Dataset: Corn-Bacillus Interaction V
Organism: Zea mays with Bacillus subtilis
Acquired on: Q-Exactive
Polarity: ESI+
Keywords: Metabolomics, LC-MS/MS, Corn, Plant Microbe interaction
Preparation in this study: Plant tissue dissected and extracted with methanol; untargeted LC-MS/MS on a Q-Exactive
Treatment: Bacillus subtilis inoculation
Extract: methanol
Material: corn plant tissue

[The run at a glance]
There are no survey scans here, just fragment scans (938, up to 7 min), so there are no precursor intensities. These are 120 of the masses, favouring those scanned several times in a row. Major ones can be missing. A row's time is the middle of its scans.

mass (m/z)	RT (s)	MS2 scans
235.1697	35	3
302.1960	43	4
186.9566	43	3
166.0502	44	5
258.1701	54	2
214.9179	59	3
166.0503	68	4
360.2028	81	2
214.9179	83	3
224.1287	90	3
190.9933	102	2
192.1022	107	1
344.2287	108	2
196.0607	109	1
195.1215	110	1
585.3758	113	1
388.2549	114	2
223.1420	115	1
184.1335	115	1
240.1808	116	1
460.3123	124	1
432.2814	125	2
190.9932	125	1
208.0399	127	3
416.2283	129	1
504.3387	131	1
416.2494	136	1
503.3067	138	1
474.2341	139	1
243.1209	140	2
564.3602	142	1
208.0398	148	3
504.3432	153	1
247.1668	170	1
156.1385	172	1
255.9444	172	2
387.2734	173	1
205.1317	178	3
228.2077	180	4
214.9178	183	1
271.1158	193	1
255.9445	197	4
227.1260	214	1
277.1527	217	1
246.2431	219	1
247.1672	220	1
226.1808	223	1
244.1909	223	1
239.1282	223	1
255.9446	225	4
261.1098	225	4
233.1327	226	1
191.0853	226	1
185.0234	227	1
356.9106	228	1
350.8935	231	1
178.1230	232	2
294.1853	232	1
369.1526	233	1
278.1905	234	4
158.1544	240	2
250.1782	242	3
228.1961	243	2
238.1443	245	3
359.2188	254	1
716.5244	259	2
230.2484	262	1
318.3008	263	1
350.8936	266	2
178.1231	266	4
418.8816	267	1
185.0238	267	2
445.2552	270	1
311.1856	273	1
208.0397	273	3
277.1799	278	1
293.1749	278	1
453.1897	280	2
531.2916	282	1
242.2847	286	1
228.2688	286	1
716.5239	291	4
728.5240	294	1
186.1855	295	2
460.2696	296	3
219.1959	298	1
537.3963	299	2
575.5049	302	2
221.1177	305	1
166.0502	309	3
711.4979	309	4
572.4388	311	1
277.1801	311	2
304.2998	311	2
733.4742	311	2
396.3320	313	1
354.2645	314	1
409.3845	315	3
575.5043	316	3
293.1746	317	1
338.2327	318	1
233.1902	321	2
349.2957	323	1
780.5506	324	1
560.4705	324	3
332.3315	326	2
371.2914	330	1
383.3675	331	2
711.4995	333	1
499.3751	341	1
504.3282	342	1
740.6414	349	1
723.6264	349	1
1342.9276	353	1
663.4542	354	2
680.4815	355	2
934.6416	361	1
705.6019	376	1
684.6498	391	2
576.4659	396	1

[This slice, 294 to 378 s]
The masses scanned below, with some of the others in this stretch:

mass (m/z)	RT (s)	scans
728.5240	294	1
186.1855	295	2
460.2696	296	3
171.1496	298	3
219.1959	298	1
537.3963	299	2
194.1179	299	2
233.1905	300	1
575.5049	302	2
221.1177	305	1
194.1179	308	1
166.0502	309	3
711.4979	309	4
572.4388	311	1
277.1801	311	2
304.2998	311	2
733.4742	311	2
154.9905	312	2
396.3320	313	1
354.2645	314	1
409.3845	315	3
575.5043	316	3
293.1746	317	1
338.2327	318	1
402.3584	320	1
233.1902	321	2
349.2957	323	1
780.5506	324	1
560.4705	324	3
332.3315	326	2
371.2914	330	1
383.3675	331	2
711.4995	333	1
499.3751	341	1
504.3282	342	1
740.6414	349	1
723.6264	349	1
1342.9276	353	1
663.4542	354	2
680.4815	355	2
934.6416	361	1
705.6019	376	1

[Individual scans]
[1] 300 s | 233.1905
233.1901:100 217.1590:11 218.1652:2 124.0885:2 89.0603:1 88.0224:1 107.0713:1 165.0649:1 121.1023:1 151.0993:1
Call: Best ion formula, uncertain: C16H25O+.
Peak formulas, by exact mass:
217.1590: C15H21O+
233.1901: C16H25O+ (precursor)
Ranked candidates for C16H24O [M+H]+:
1-(3,5-ditert-butylphenyl)ethanone, CC(=O)c1cc(C(C)(C)C)cc(C(C)(C)C)c1: 17%
not listed: 83%

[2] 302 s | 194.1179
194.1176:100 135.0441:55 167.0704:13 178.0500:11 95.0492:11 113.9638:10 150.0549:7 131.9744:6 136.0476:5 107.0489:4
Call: Likely formula C11H15NO2 ([M+H]+, ion C11H16NO2+).
Peak formulas, by exact mass:
95.0492: C6H7O+
107.0489: C7H7O+
135.0441: C8H7O2+
150.0549: C8H8NO2+
194.1176: C11H16NO2+ (precursor)

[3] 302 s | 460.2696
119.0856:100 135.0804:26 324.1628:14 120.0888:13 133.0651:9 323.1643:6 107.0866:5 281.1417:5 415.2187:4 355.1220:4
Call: Likely formula C26H34O6 ([M+NH4]+, ion C26H38NO6+). A better scan would help confirm this.
Peak formulas, by exact mass:
107.0866: C8H11+
119.0856: C9H11+
133.0651: C9H9O+
135.0804: C9H11O+

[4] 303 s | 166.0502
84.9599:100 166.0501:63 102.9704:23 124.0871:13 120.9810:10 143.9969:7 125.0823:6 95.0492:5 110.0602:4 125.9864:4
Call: Reads as calcium adduct ion (CaC2H12N3O3+).

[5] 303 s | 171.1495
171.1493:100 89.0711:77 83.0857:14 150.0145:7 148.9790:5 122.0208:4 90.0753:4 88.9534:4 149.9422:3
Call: Likely formula C9H18N2O ([M+H]+, ion C9H19N2O+). A better scan would help confirm this.
Peak formulas, by exact mass:
83.0857: C6H11+
89.0711: C3H9N2O+
171.1493: C9H19N2O+ (precursor)
Ranked candidates for C9H18N2O [M+H]+:
1-Cyclohexyl-3-ethylurea, CCNC(=O)NC1CCCCC1: 11%
not listed: 89%

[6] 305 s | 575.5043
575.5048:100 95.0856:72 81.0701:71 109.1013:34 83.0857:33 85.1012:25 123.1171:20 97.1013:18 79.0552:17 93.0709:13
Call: Best ion formula, uncertain: C37H67O4+. A better scan would help confirm this.
Peak formulas, by exact mass:
79.0552: C6H7+
81.0701: C6H9+
83.0857: C6H11+
85.1012: C6H13+
93.0709: C7H9+
95.0856: C7H11+
97.1013: C7H13+
109.1013: C8H13+
123.1171: C9H15+
575.5048: C37H67O4+ (precursor)

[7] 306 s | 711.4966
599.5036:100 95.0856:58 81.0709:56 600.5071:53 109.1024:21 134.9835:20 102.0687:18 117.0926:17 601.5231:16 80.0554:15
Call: [M+H]+ of C40H71O8P; probably CCCCCC=CCC=CCCCCCCCC(=O)OCC(COP(=O)(O)OC)OC(=O)CCCCCCCC=CCC=CCCCCC or a near isomer.
Peak formulas, by exact mass:
81.0709: C6H9+
95.0856: C7H11+
134.9835: C3H4O4P+
599.5036: C39H67O4+
601.5231: C39H69O4+
Ranked candidates for C40H71O8P [M+H]+:
CCCCCC=CCC=CCCCCCCCC(=O)OCC(COP(=O)(O)OC)OC(=O)CCCCCCCC=CCC=CCCCCC: 21%
not listed: 79%

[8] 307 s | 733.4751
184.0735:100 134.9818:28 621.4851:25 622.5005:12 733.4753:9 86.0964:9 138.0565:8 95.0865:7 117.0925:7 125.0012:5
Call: Elutes with scan 7, and together they fit one molecule, C40H71O8P, as [M+H]+ there and [M+Na]+ here. Without that clue: Formula: undetermined. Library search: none.

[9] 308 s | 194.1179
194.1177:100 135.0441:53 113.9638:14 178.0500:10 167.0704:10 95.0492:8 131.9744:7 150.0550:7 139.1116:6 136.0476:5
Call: Likely formula C11H15NO2 ([M+H]+, ion C11H16NO2+).
Peak formulas, by exact mass:
95.0492: C6H7O+
135.0441: C8H7O2+
139.1116: C9H15O+
150.0550: C8H8NO2+
194.1177: C11H16NO2+ (precursor)

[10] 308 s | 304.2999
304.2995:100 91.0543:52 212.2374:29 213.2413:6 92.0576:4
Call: [M]+ of C21H38N; a weak lead is Benzododecinium, CCCCCCCCCCCC[N+](C)(C)Cc1ccccc1 or something close to it. Likely class: Benzene and substituted derivatives.
Peak formulas, by exact mass:
91.0543: C7H7+
212.2374: C14H30N+
304.2995: C21H38N+ (precursor)

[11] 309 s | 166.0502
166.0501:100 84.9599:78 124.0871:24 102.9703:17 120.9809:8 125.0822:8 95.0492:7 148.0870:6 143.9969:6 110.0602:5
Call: The ion is C8H8NO3+. A better scan would help confirm this. Much of the strong signal is not assigned to this ion.

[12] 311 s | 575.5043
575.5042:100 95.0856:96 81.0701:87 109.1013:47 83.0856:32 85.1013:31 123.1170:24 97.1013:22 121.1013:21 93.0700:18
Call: Best ion formula, uncertain: C37H67O4+. This spectrum alone may not be enough to confirm it.
Peak formulas, by exact mass:
81.0701: C6H9+
83.0856: C6H11+
85.1013: C6H13+
93.0700: C7H9+
95.0856: C7H11+
97.1013: C7H13+
109.1013: C8H13+
121.1013: C9H13+
123.1170: C9H15+
575.5042: C37H67O4+ (precursor)

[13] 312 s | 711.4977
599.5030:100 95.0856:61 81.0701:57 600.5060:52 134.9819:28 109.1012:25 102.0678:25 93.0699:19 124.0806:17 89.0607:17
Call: [M+H]+ of C40H71O8P; probably CCCCCC=CCC=CCCCCCCCC(=O)OCC(COP(=O)(O)OC)OC(=O)CCCCCCCC=CCC=CCCCCC or a near isomer.
Peak formulas, by exact mass:
81.0701: C6H9+
93.0699: C7H9+
95.0856: C7H11+
109.1012: C8H13+
599.5030: C39H67O4+
Ranked candidates for C40H71O8P [M+H]+:
CCCCCC=CCC=CCCCCCCCC(=O)OCC(COP(=O)(O)OC)OC(=O)CCCCCCCC=CCC=CCCCCC: 21%
not listed: 79%

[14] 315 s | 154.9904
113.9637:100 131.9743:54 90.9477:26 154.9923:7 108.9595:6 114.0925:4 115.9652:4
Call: Likely inorganic or metal-containing ion.

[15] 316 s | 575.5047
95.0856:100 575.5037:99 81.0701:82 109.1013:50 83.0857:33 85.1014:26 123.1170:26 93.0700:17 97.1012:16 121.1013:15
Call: Formula candidates: C37H67O4+ 0.73. If right, neutral C37H66O4, [M+H]+. If C37H67O4+: assigned product ions: 123.1170 C9H15+, 121.1013 C9H13+, 109.1013 C8H13+, 97.1012 C7H13+, 95.0856 C7H11+, 93.0700 C7H9+, 85.1014 C6H13+, 83.0857 C6H11+, 81.0701 C6H9+. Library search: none.

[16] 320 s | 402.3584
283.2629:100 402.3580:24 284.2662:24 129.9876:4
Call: [M]+ of C23H48NO4; a weak lead is 2-hexadecanoyloxyethyl-bis(2-hydroxyethyl)-methylazanium, CCCCCCCCCCCCCCCC(=O)OCC[N+](C)(CCO)CCO or something close to it.
Peak formulas, by exact mass:
283.2629: C18H35O2+
402.3580: C23H48NO4+ (precursor)

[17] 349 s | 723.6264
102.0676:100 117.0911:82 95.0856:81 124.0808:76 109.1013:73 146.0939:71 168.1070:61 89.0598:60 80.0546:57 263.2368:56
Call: Formula: undetermined. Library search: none.

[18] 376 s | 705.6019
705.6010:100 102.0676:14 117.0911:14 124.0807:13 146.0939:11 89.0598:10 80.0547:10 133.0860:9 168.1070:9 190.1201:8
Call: Formula: undetermined. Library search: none.

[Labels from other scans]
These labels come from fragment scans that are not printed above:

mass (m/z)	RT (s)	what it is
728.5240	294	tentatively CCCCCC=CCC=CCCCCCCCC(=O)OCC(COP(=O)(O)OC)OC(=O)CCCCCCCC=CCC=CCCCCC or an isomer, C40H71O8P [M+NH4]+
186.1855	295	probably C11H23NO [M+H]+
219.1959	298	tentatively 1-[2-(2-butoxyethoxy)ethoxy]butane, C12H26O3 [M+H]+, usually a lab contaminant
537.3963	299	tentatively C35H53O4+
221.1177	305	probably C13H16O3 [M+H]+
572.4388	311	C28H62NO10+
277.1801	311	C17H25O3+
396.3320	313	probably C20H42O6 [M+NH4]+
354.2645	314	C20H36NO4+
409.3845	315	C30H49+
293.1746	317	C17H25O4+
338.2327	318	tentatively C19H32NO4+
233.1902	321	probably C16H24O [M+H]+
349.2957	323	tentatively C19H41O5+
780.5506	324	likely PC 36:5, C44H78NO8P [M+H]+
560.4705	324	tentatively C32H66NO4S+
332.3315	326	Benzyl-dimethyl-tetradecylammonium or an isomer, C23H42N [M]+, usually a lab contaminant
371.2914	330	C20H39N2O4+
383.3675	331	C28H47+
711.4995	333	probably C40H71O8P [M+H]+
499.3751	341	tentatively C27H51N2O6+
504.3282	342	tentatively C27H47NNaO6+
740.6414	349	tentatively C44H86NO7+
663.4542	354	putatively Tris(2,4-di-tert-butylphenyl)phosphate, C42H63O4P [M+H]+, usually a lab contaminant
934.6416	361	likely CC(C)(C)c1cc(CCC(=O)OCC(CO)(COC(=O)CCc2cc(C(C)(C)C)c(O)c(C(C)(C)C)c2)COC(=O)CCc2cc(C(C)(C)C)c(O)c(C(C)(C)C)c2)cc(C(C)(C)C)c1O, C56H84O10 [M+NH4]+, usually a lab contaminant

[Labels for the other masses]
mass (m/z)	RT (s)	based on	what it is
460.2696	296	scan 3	probably C26H34O6 [M+NH4]+
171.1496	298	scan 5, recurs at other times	probably C9H18N2O [M+H]+ (perhaps background, or a peak's tail)
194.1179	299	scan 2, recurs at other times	probably C11H15NO2 [M+H]+ (perhaps background, or a peak's tail)
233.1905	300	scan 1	tentatively C16H25O+
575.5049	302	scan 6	tentatively C37H67O4+
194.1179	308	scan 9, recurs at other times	probably C11H15NO2 [M+H]+ (perhaps background, or a peak's tail)
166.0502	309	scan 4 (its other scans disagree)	probably a calcium adduct ion
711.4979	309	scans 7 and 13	likely CCCCCC=CCC=CCCCCCCCC(=O)OCC(COP(=O)(O)OC)OC(=O)CCCCCCCC=CCC=CCCCCC or an isomer, C40H71O8P [M+H]+
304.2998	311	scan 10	tentatively Benzododecinium or an isomer, C21H38N [M]+, usually a lab contaminant
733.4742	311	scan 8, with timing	probably [M+Na]+ of the molecule that gives 711.4979 (C40H71O8P)
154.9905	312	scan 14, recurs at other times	probably an inorganic or metal-containing ion (perhaps background, or a peak's tail)
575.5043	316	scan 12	tentatively C37H67O4+
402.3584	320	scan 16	tentatively 2-hexadecanoyloxyethyl-bis(2-hydroxyethyl)-methylazanium or an isomer, C23H48NO4 [M]+, usually a lab contaminant
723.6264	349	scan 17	unlabelled
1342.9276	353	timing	probably [2M+NH4]+ of the molecule that gives 663.4542 (putatively Tris(2,4-di-tert-butylphenyl)phosphate), usually a lab contaminant
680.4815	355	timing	probably [M+NH4]+ of the molecule that gives 663.4542 (putatively Tris(2,4-di-tert-butylphenyl)phosphate), usually a lab contaminant
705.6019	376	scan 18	unlabelled

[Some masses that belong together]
- At 309 s, 2 masses probably come from one molecule, likely CCCCCC=CCC=CCCCCCCCC(=O)OCC(COP(=O)(O)OC)OC(=O)CCCCCCCC=CCC=CCCCCC or an isomer (C40H71O8P): 711.4979 [M+H]+ and 733.4742 [M+Na]+.
- At 354 s, 3 masses probably come from one molecule, putatively Tris(2,4-di-tert-butylphenyl)phosphate (C42H63O4P), usually a lab contaminant: 663.4542 [M+H]+, 680.4815 [M+NH4]+ and 1342.9276 [2M+NH4]+.